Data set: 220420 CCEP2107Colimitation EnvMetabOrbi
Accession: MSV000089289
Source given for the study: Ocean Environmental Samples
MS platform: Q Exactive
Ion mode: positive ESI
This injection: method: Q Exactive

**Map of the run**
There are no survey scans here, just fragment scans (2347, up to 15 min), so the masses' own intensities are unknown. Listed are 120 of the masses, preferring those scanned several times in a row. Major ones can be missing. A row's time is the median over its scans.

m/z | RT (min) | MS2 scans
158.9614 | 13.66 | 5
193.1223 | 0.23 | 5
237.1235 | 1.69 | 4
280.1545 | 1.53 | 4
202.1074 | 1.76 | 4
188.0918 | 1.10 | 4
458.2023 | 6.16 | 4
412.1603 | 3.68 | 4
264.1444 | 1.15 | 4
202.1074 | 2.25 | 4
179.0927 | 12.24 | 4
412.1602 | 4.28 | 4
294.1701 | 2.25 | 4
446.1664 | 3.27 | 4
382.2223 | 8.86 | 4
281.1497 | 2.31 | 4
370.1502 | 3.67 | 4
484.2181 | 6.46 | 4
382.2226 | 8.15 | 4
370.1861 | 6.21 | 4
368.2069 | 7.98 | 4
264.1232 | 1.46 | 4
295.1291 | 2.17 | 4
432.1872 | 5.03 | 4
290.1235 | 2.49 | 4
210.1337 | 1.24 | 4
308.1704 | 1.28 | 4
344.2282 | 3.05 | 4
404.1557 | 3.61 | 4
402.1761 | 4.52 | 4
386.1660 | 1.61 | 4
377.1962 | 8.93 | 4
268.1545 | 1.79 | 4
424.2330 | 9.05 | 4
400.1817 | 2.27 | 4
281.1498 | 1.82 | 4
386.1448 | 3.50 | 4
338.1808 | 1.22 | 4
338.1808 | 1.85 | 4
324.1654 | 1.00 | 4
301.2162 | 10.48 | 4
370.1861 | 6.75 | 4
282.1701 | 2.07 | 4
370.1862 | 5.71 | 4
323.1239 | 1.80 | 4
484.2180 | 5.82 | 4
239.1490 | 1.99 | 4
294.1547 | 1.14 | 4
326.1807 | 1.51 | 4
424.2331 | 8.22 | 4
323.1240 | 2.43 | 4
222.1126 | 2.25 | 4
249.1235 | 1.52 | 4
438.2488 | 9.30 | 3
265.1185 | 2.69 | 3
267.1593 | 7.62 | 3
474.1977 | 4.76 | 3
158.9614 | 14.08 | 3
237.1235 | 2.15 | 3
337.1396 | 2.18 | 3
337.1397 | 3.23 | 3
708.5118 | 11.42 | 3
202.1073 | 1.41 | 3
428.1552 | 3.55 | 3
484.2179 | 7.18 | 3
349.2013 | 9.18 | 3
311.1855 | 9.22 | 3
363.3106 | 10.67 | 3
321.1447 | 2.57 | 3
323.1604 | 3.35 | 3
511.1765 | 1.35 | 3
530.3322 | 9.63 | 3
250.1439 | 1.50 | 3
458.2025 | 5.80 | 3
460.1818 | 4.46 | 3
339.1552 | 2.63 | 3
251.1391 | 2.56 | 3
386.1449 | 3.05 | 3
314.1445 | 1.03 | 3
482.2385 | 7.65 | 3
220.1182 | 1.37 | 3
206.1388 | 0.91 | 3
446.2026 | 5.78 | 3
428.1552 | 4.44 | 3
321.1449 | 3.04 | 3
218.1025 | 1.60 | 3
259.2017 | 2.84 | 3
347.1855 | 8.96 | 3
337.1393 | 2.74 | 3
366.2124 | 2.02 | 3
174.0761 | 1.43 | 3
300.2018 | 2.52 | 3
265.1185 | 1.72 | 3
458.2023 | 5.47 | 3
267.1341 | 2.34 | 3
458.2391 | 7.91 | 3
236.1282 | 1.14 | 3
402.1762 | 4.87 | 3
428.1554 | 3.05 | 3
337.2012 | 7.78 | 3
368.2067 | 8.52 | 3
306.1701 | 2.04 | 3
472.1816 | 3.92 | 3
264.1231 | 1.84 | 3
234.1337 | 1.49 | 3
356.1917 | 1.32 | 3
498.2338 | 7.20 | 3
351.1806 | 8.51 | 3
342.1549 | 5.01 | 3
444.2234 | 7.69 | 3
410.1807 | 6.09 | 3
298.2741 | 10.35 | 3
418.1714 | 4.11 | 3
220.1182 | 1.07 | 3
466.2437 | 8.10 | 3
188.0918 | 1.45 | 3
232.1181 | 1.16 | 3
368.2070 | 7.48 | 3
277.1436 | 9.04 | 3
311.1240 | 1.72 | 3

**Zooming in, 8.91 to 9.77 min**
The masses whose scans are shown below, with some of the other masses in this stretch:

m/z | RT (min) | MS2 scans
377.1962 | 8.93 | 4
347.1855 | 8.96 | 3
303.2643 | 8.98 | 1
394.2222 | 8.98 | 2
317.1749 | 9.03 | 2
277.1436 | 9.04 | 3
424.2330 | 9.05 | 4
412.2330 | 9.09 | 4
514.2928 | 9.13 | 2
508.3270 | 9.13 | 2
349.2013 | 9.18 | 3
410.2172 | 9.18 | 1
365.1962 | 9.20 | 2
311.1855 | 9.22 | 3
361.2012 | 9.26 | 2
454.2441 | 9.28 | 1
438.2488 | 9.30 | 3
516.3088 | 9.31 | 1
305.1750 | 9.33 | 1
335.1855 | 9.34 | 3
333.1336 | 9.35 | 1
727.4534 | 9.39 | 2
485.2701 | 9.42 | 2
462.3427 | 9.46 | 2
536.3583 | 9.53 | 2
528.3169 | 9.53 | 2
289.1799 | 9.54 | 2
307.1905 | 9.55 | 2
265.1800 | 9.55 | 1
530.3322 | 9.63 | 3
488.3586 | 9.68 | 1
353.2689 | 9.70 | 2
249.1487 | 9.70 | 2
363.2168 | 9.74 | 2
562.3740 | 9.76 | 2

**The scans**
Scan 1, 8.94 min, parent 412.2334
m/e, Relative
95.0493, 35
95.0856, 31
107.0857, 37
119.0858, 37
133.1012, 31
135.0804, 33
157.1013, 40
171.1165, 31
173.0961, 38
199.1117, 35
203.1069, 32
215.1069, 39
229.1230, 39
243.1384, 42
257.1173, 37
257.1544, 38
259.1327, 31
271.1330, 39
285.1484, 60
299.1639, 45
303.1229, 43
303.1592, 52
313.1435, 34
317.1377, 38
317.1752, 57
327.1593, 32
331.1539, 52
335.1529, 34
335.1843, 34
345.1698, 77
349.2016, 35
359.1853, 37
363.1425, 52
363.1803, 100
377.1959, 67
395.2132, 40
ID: Likely formula C21H30O7 ([M+NH4]+, ion C21H34NO7+).
Peak formulas, by exact mass: 95.0493 C6H7O+ | 95.0856 C7H11+ | 107.0857 C8H11+ | 119.0858 C9H11+ | 133.1012 C10H13+ | 135.0804 C9H11O+ | 157.1013 C12H13+ | 171.1165 C13H15+ | 173.0961 C12H13O+ | 199.1117 C14H15O+ | 203.1069 C13H15O2+ | 215.1069 C14H15O2+ | 285.1484 C18H21O3+ | 299.1639 C19H23O3+ | 303.1592 C18H23O4+ | 313.1435 C19H21O4+ | 317.1752 C19H25O4+ | 327.1593 C20H23O4+ | 331.1539 C19H23O5+ | 345.1698 C20H25O5+ | 349.2016 C20H29O5+ (loss of CH5NO2) | 359.1853 C21H27O5+ (loss of 2 H2O + NH3) | 363.1803 C20H27O6+ | 377.1959 C21H29O6+ (loss of H2O + NH3)

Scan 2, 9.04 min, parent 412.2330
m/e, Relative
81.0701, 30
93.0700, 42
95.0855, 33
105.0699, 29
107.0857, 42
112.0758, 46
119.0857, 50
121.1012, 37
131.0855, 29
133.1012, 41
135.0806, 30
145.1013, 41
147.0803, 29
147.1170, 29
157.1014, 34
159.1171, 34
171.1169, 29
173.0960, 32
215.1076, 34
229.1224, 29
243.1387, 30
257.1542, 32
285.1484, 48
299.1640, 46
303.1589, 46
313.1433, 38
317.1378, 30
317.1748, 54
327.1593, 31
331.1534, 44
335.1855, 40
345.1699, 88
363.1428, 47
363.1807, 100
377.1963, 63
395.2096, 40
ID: Ion formula C21H34NO7+; adduct and structure open.
Peak formulas, by exact mass: 81.0701 C6H9+ | 93.0700 C7H9+ | 95.0855 C7H11+ | 105.0699 C8H9+ | 107.0857 C8H11+ | 119.0857 C9H11+ | 121.1012 C9H13+ | 131.0855 C10H11+ | 133.1012 C10H13+ | 135.0806 C9H11O+ | 145.1013 C11H13+ | 147.0803 C10H11O+ | 147.1170 C11H15+ | 157.1014 C12H13+ | 159.1171 C12H15+ | 171.1169 C13H15+ | 173.0960 C12H13O+ | 215.1076 C14H15O2+ | 285.1484 C18H21O3+ | 299.1640 C19H23O3+ | 303.1589 C18H23O4+ | 313.1433 C19H21O4+ | 317.1378 C18H21O5+ | 317.1748 C19H25O4+ | 327.1593 C20H23O4+ | 331.1534 C19H23O5+ | 335.1855 C19H27O5+ (loss of C2H7NO2) | 345.1699 C20H25O5+ | 363.1807 C20H27O6+ | 377.1963 C21H29O6+ (loss of H2O + NH3)

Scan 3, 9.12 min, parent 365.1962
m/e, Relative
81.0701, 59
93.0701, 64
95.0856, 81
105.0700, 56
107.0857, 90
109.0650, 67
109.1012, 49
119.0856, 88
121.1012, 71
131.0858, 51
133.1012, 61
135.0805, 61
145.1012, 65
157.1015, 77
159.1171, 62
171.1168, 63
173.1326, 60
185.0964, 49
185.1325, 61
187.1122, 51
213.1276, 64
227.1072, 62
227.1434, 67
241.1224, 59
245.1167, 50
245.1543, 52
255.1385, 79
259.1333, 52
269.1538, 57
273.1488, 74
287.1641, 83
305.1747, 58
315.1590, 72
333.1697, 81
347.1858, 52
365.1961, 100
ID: Ion formula C20H29O6+; adduct and structure open.
Peak formulas, by exact mass: 81.0701 C6H9+ | 93.0701 C7H9+ | 95.0856 C7H11+ | 105.0700 C8H9+ | 107.0857 C8H11+ | 109.0650 C7H9O+ | 109.1012 C8H13+ | 119.0856 C9H11+ | 121.1012 C9H13+ | 131.0858 C10H11+ | 133.1012 C10H13+ | 135.0805 C9H11O+ | 145.1012 C11H13+ | 157.1015 C12H13+ | 159.1171 C12H15+ | 171.1168 C13H15+ | 173.1326 C13H17+ | 185.0964 C13H13O+ | 185.1325 C14H17+ | 187.1122 C13H15O+ | 213.1276 C15H17O+ | 227.1434 C16H19O+ | 245.1167 C15H17O3+ | 245.1543 C16H21O2+ | 255.1385 C17H19O2+ | 259.1333 C16H19O3+ | 269.1538 C18H21O2+ | 273.1488 C17H21O3+ (loss of C3H8O3) | 287.1641 C18H23O3+ (loss of C2H6O3) | 305.1747 C18H25O4+ (loss of C2H4O2) | 315.1590 C19H23O4+ | 333.1697 C19H25O5+ (loss of CH4O) | 347.1858 C20H27O5+ (loss of H2O) | 365.1961 precursor

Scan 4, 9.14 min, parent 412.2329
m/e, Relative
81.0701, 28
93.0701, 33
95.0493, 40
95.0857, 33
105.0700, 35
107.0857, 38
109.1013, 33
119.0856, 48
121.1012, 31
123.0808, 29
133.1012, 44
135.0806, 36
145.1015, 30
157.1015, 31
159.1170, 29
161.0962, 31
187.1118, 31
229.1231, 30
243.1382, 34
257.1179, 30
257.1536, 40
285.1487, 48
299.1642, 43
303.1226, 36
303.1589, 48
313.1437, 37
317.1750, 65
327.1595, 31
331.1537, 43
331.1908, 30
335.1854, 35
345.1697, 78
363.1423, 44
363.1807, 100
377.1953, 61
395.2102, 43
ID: Likely formula C21H30O7 ([M+NH4]+, ion C21H34NO7+).
Peak formulas, by exact mass: 81.0701 C6H9+ | 93.0701 C7H9+ | 95.0493 C6H7O+ | 95.0857 C7H11+ | 105.0700 C8H9+ | 107.0857 C8H11+ | 109.1013 C8H13+ | 119.0856 C9H11+ | 121.1012 C9H13+ | 123.0808 C8H11O+ | 133.1012 C10H13+ | 135.0806 C9H11O+ | 145.1015 C11H13+ | 157.1015 C12H13+ | 159.1170 C12H15+ | 161.0962 C11H13O+ | 187.1118 C13H15O+ | 285.1487 C18H21O3+ | 299.1642 C19H23O3+ | 303.1589 C18H23O4+ | 313.1437 C19H21O4+ | 317.1750 C19H25O4+ | 327.1595 C20H23O4+ | 331.1537 C19H23O5+ | 331.1908 C20H27O4+ | 335.1854 C19H27O5+ (loss of C2H7NO2) | 345.1697 C20H25O5+ | 363.1807 C20H27O6+ | 377.1953 C21H29O6+ (loss of H2O + NH3)

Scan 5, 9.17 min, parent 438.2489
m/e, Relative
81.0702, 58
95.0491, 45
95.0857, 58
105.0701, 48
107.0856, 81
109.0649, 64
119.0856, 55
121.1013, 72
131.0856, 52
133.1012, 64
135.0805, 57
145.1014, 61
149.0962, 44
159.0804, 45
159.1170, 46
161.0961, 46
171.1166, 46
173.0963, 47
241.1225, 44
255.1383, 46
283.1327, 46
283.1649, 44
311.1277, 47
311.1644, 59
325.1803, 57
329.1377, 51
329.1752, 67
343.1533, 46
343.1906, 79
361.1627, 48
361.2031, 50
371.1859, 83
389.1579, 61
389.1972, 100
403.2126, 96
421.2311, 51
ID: Likely formula C23H32O7 ([M+NH4]+, ion C23H36NO7+).
Peak formulas, by exact mass: 81.0702 C6H9+ | 95.0491 C6H7O+ | 95.0857 C7H11+ | 105.0701 C8H9+ | 107.0856 C8H11+ | 109.0649 C7H9O+ | 119.0856 C9H11+ | 121.1013 C9H13+ | 131.0856 C10H11+ | 133.1012 C10H13+ | 135.0805 C9H11O+ | 145.1014 C11H13+ | 149.0962 C10H13O+ | 159.0804 C11H11O+ | 159.1170 C12H15+ | 161.0961 C11H13O+ | 171.1166 C13H15+ | 173.0963 C12H13O+ | 311.1644 C20H23O3+ | 325.1803 C21H25O3+ | 329.1752 C20H25O4+ | 343.1906 C21H27O4+ | 371.1859 C22H27O5+ | 389.1972 C22H29O6+ | 403.2126 C23H31O6+ (loss of H2O + NH3)

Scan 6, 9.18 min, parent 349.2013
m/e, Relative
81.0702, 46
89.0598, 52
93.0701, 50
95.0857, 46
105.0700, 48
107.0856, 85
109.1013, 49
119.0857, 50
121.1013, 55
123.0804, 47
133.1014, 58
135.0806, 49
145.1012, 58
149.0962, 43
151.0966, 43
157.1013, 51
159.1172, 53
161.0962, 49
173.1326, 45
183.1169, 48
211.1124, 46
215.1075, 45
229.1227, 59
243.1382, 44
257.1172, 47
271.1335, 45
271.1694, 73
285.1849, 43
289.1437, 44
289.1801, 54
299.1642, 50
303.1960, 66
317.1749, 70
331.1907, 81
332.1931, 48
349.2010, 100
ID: Ion formula C20H29O5+; adduct and structure open.
Peak formulas, by exact mass: 81.0702 C6H9+ | 93.0701 C7H9+ | 95.0857 C7H11+ | 105.0700 C8H9+ | 107.0856 C8H11+ | 109.1013 C8H13+ | 119.0857 C9H11+ | 121.1013 C9H13+ | 123.0804 C8H11O+ | 133.1014 C10H13+ | 135.0806 C9H11O+ | 145.1012 C11H13+ | 149.0962 C10H13O+ | 151.0966 C6H15O4+ | 157.1013 C12H13+ | 159.1172 C12H15+ | 161.0962 C11H13O+ | 173.1326 C13H17+ | 183.1169 C14H15+ | 215.1075 C14H15O2+ | 229.1227 C15H17O2+ | 243.1382 C16H19O2+ | 271.1335 C17H19O3+ | 271.1694 C18H23O2+ (loss of C2H6O3) | 285.1849 C19H25O2+ (loss of CH2O2 + H2O) | 289.1437 C17H21O4+ (loss of C3H8O) | 289.1801 C18H25O3+ (loss of C2H4O2) | 299.1642 C19H23O3+ | 303.1960 C19H27O3+ (loss of CH2O2) | 317.1749 C19H25O4+ (loss of CH4O) | 331.1907 C20H27O4+ (loss of H2O) | 349.2010 precursor

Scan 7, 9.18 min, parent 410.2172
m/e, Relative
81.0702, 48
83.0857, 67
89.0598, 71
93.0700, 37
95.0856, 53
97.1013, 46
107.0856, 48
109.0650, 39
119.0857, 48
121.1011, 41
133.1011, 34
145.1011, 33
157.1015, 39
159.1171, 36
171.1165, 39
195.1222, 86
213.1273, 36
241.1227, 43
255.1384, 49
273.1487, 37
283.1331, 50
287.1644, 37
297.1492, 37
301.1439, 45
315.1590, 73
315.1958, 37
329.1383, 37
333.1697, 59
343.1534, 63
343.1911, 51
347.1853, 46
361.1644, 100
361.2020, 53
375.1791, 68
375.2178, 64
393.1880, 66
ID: Likely formula C21H28O7 ([M+NH4]+, ion C21H32NO7+).
Peak formulas, by exact mass: 81.0702 C6H9+ | 83.0857 C6H11+ | 89.0598 C4H9O2+ | 93.0700 C7H9+ | 95.0856 C7H11+ | 97.1013 C7H13+ | 107.0856 C8H11+ | 109.0650 C7H9O+ | 119.0857 C9H11+ | 121.1011 C9H13+ | 133.1011 C10H13+ | 145.1011 C11H13+ | 157.1015 C12H13+ | 159.1171 C12H15+ | 171.1165 C13H15+ | 195.1222 C8H19O5+ | 213.1273 C15H17O+ | 273.1487 C17H21O3+ | 283.1331 C18H19O3+ | 287.1644 C18H23O3+ | 297.1492 C19H21O3+ | 301.1439 C18H21O4+ | 315.1590 C19H23O4+ | 315.1958 C20H27O3+ (loss of CH5NO4) | 329.1383 C19H21O5+ | 333.1697 C19H25O5+ (loss of C2H7NO2) | 343.1534 C20H23O5+ | 347.1853 C20H27O5+ (loss of CH5NO2) | 361.1644 C20H25O6+

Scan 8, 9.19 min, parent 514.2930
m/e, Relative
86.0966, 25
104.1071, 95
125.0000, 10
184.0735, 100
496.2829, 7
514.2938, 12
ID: Fragments are those of a lysophosphatidylcholine. Mass fits LPC 18:5, C26H44NO7P, as [M+H]+.
Peak formulas, by exact mass: 86.0966 C5H12N+ | 104.1071 C5H14NO+ | 125.0000 C2H6O4P+ | 184.0735 C5H15NO4P+ | 496.2829 C26H43NO6P+ (loss of H2O) | 514.2938 precursor

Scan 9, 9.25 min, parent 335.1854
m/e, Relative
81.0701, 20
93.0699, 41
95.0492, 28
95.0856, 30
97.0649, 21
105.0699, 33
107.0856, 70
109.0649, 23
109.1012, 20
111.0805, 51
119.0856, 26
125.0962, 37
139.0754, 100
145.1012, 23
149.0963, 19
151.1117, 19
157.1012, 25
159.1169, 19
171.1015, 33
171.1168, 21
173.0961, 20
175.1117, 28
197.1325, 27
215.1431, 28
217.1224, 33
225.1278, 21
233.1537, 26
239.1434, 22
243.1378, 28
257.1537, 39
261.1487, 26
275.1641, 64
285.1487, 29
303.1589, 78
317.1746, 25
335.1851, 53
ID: Ion formula C19H27O5+; adduct and structure open.
Peak formulas, by exact mass: 81.0701 C6H9+ | 93.0699 C7H9+ | 95.0492 C6H7O+ | 95.0856 C7H11+ | 97.0649 C6H9O+ | 105.0699 C8H9+ | 107.0856 C8H11+ | 109.0649 C7H9O+ | 109.1012 C8H13+ | 111.0805 C7H11O+ | 119.0856 C9H11+ | 125.0962 C8H13O+ | 139.0754 C8H11O2+ | 145.1012 C11H13+ | 149.0963 C10H13O+ | 151.1117 C10H15O+ | 157.1012 C12H13+ | 159.1169 C12H15+ | 171.1015 C9H15O3+ | 171.1168 C13H15+ | 173.0961 C12H13O+ | 175.1117 C12H15O+ | 197.1325 C15H17+ | 215.1431 C15H19O+ | 217.1224 C14H17O2+ | 225.1278 C16H17O+ | 233.1537 C15H21O2+ | 239.1434 C17H19O+ | 243.1378 C16H19O2+ (loss of C3H8O3) | 257.1537 C17H21O2+ (loss of C2H6O3) | 261.1487 C16H21O3+ (loss of C3H6O2) | 275.1641 C17H23O3+ (loss of C2H4O2) | 285.1487 C18H21O3+ | 303.1589 C18H23O4+ (loss of CH4O) | 317.1746 C19H25O4+ (loss of H2O) | 335.1851 precursor

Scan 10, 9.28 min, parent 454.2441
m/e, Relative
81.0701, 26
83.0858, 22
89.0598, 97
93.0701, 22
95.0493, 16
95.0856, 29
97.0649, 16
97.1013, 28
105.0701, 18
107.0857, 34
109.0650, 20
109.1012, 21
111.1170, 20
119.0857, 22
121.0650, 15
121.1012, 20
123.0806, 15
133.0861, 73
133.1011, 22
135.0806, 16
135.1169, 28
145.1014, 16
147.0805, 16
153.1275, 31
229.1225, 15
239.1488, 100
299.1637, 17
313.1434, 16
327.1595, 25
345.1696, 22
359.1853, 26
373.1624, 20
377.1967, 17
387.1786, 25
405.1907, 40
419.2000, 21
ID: Likely formula C23H32O8 ([M+NH4]+, ion C23H36NO8+).
Peak formulas, by exact mass: 81.0701 C6H9+ | 83.0858 C6H11+ | 89.0598 C4H9O2+ | 93.0701 C7H9+ | 95.0493 C6H7O+ | 95.0856 C7H11+ | 97.0649 C6H9O+ | 97.1013 C7H13+ | 105.0701 C8H9+ | 107.0857 C8H11+ | 109.0650 C7H9O+ | 109.1012 C8H13+ | 111.1170 C8H15+ | 119.0857 C9H11+ | 121.0650 C8H9O+ | 121.1012 C9H13+ | 123.0806 C8H11O+ | 133.0861 C6H13O3+ | 133.1011 C10H13+ | 135.0806 C9H11O+ | 135.1169 C10H15+ | 145.1014 C11H13+ | 147.0805 C10H11O+ | 153.1275 C10H17O+ | 229.1225 C15H17O2+ | 239.1488 C10H23O6+ | 327.1595 C20H23O4+ | 345.1696 C20H25O5+ | 359.1853 C21H27O5+ | 377.1967 C21H29O6+ (loss of C2H7NO2) | 405.1907 C22H29O7+

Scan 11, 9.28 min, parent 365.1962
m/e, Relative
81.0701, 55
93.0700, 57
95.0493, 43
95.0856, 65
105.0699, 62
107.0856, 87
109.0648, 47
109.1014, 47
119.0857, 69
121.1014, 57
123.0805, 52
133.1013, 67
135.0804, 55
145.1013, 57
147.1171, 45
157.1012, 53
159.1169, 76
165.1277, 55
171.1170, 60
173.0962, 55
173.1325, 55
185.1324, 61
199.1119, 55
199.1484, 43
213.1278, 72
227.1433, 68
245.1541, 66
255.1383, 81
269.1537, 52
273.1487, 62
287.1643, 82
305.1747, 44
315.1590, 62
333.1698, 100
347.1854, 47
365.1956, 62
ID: Likely formula C20H28O6 ([M+H]+, ion C20H29O6+).
Peak formulas, by exact mass: 81.0701 C6H9+ | 93.0700 C7H9+ | 95.0493 C6H7O+ | 95.0856 C7H11+ | 105.0699 C8H9+ | 107.0856 C8H11+ | 109.0648 C7H9O+ | 109.1014 C8H13+ | 119.0857 C9H11+ | 121.1014 C9H13+ | 123.0805 C8H11O+ | 133.1013 C10H13+ | 135.0804 C9H11O+ | 145.1013 C11H13+ | 147.1171 C11H15+ | 157.1012 C12H13+ | 159.1169 C12H15+ | 165.1277 C11H17O+ | 171.1170 C13H15+ | 173.0962 C12H13O+ | 173.1325 C13H17+ | 185.1324 C14H17+ | 199.1119 C14H15O+ | 199.1484 C15H19+ | 213.1278 C15H17O+ | 227.1433 C16H19O+ | 245.1541 C16H21O2+ | 255.1383 C17H19O2+ | 269.1537 C18H21O2+ | 273.1487 C17H21O3+ (loss of C3H8O3) | 287.1643 C18H23O3+ (loss of C2H6O3) | 305.1747 C18H25O4+ (loss of C2H4O2) | 315.1590 C19H23O4+ | 333.1698 C19H25O5+ (loss of CH4O) | 347.1854 C20H27O5+ (loss of H2O) | 365.1956 precursor

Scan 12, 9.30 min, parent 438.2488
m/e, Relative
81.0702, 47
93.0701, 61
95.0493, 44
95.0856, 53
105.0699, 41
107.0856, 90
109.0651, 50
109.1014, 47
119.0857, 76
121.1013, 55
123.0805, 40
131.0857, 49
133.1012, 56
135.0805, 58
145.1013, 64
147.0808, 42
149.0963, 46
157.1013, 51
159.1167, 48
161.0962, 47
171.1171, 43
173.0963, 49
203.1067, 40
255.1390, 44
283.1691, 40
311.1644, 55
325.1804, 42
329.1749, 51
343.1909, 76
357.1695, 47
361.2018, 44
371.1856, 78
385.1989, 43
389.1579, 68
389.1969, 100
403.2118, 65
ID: Likely formula C23H32O7 ([M+NH4]+, ion C23H36NO7+).
Peak formulas, by exact mass: 81.0702 C6H9+ | 93.0701 C7H9+ | 95.0493 C6H7O+ | 95.0856 C7H11+ | 105.0699 C8H9+ | 107.0856 C8H11+ | 109.0651 C7H9O+ | 109.1014 C8H13+ | 119.0857 C9H11+ | 121.1013 C9H13+ | 123.0805 C8H11O+ | 131.0857 C10H11+ | 133.1012 C10H13+ | 135.0805 C9H11O+ | 145.1013 C11H13+ | 147.0808 C10H11O+ | 149.0963 C10H13O+ | 157.1013 C12H13+ | 159.1167 C12H15+ | 161.0962 C11H13O+ | 171.1171 C13H15+ | 173.0963 C12H13O+ | 203.1067 C13H15O2+ | 311.1644 C20H23O3+ | 325.1804 C21H25O3+ | 329.1749 C20H25O4+ | 343.1909 C21H27O4+ | 357.1695 C21H25O5+ | 361.2018 C21H29O5+ (loss of C2H7NO2) | 371.1856 C22H27O5+ | 389.1969 C22H29O6+ | 403.2118 C23H31O6+ (loss of H2O + NH3)

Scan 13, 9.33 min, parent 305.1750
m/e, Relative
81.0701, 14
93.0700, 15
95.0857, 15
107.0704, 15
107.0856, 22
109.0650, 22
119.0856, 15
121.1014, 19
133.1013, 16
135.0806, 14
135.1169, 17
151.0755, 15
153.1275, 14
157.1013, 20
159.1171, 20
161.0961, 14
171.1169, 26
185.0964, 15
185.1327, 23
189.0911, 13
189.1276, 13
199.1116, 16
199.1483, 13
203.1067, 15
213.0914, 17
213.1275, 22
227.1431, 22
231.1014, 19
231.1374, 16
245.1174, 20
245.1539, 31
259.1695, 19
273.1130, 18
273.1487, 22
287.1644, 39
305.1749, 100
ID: Ion formula C18H25O4+; adduct and structure open.
Peak formulas, by exact mass: 81.0701 C6H9+ | 93.0700 C7H9+ | 95.0857 C7H11+ | 107.0704 C4H11O3+ | 107.0856 C8H11+ | 109.0650 C7H9O+ | 119.0856 C9H11+ | 121.1014 C9H13+ | 133.1013 C10H13+ | 135.0806 C9H11O+ | 135.1169 C10H15+ | 151.0755 C9H11O2+ | 153.1275 C10H17O+ | 157.1013 C12H13+ | 159.1171 C12H15+ | 161.0961 C11H13O+ | 171.1169 C13H15+ | 185.0964 C13H13O+ | 185.1327 C14H17+ | 189.0911 C12H13O2+ | 189.1276 C13H17O+ | 199.1116 C14H15O+ | 199.1483 C15H19+ | 203.1067 C13H15O2+ | 213.1275 C15H17O+ (loss of C3H8O3) | 227.1431 C16H19O+ (loss of C2H6O3) | 231.1014 C14H15O3+ (loss of C4H10O) | 231.1374 C15H19O2+ (loss of C3H6O2) | 245.1174 C15H17O3+ (loss of C3H8O) | 245.1539 C16H21O2+ (loss of C2H4O2) | 259.1695 C17H23O2+ (loss of CH2O2) | 273.1487 C17H21O3+ (loss of CH4O) | 287.1644 C18H23O3+ (loss of H2O) | 305.1749 precursor

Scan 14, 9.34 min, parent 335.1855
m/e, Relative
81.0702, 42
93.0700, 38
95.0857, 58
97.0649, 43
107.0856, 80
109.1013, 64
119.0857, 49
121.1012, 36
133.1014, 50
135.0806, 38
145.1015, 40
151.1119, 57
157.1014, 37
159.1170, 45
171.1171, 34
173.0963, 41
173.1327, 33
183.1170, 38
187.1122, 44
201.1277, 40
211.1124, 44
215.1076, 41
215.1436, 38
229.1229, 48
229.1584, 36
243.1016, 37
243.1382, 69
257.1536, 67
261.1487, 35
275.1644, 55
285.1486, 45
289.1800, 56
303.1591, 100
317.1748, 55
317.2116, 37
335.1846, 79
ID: Ion formula C19H27O5+; adduct and structure open.
Peak formulas, by exact mass: 81.0702 C6H9+ | 93.0700 C7H9+ | 95.0857 C7H11+ | 97.0649 C6H9O+ | 107.0856 C8H11+ | 109.1013 C8H13+ | 119.0857 C9H11+ | 121.1012 C9H13+ | 133.1014 C10H13+ | 135.0806 C9H11O+ | 145.1015 C11H13+ | 151.1119 C10H15O+ | 157.1014 C12H13+ | 159.1170 C12H15+ | 171.1171 C13H15+ | 173.0963 C12H13O+ | 173.1327 C13H17+ | 183.1170 C14H15+ | 187.1122 C13H15O+ | 201.1277 C14H17O+ | 215.1076 C14H15O2+ | 215.1436 C15H19O+ | 229.1229 C15H17O2+ | 229.1584 C16H21O+ | 243.1382 C16H19O2+ (loss of C3H8O3) | 257.1536 C17H21O2+ (loss of C2H6O3) | 261.1487 C16H21O3+ (loss of C3H6O2) | 275.1644 C17H23O3+ (loss of C2H4O2) | 285.1486 C18H21O3+ | 289.1800 C18H25O3+ (loss of CH2O2) | 303.1591 C18H23O4+ (loss of CH4O) | 317.1748 C19H25O4+ (loss of H2O) | 335.1846 precursor

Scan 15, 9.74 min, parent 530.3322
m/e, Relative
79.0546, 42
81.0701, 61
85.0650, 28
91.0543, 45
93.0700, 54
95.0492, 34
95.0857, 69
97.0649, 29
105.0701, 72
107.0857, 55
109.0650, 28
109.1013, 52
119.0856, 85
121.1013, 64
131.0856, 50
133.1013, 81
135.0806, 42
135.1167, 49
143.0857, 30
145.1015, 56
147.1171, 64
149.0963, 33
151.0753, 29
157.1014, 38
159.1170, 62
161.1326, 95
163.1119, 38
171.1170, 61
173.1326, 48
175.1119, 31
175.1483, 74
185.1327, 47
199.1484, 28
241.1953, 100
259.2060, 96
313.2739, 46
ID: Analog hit: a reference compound | C=C1C(OC2OC(CO)C(O)C(O)C2O)CC2C(C)(C)C(O)CCC2(C)C1CCC(C)=CCO | [M+NH4]+ | delta +27.9949 | +CO. Ion C27H48NO9+, neutral C27H44O9. The link is tentative.
Peak formulas, by exact mass: 79.0546 C6H7+ | 81.0701 C6H9+ | 91.0543 C7H7+ | 93.0700 C7H9+ | 95.0492 C6H7O+ | 95.0857 C7H11+ | 97.0649 C6H9O+ | 105.0701 C8H9+ | 107.0857 C8H11+ | 109.0650 C7H9O+ | 109.1013 C8H13+ | 119.0856 C9H11+ | 121.1013 C9H13+ | 131.0856 C10H11+ | 133.1013 C10H13+ | 135.0806 C9H11O+ | 135.1167 C10H15+ | 143.0857 C11H11+ | 145.1015 C11H13+ | 147.1171 C11H15+ | 149.0963 C10H13O+ | 157.1014 C12H13+ | 159.1170 C12H15+ | 161.1326 C12H17+ | 163.1119 C11H15O+ | 171.1170 C13H15+ | 173.1326 C13H17+ | 175.1119 C12H15O+ | 175.1483 C13H19+ | 185.1327 C14H17+ | 199.1484 C15H19+ | 241.1953 C18H25+

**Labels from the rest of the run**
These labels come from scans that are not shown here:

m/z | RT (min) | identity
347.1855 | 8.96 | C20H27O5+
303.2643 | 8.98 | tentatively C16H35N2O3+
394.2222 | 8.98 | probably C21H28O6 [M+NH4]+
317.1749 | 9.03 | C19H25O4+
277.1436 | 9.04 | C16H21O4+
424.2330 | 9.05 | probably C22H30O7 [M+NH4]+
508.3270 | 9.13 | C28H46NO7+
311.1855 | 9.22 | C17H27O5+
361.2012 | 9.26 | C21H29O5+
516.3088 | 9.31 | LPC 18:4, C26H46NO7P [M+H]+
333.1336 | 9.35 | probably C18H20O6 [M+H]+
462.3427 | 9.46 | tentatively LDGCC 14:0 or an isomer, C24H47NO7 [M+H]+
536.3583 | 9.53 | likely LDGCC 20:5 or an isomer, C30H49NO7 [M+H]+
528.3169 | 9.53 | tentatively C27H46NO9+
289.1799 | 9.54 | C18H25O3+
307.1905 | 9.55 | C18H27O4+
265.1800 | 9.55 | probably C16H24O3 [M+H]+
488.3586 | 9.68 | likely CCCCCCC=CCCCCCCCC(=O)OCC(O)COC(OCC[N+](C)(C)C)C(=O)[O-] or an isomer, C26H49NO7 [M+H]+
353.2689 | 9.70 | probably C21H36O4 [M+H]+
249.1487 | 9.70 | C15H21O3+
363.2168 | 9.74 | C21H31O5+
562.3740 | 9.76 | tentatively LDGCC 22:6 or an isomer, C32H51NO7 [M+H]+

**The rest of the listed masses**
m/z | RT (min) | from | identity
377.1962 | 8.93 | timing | probably [M+H]+ of the molecule that gives 394.2222 (C21H28O6)
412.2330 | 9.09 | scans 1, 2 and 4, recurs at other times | probably C21H30O7 [M+NH4]+ (perhaps background, or a peak's tail)
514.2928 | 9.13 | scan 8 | LPC 18:5, C26H44NO7P [M+H]+
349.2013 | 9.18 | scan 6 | C20H29O5+
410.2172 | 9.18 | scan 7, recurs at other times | probably C21H28O7 [M+NH4]+ (perhaps background, or a peak's tail)
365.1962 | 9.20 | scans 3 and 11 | probably C20H28O6 [M+H]+
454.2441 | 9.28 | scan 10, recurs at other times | probably C23H32O8 [M+NH4]+ (perhaps background, or a peak's tail)
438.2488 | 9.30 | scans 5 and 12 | probably C23H32O7 [M+NH4]+
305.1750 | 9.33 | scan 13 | C18H25O4+
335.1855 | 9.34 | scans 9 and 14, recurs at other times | C19H27O5+ (perhaps background, or a peak's tail)
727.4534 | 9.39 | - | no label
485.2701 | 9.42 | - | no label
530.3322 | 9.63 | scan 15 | probably C27H44O9 [M+NH4]+

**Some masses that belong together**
- At 8.98 min, 2 masses probably come from one molecule, C21H28O6: 394.2222 [M+NH4]+ and 377.1962 [M+H]+.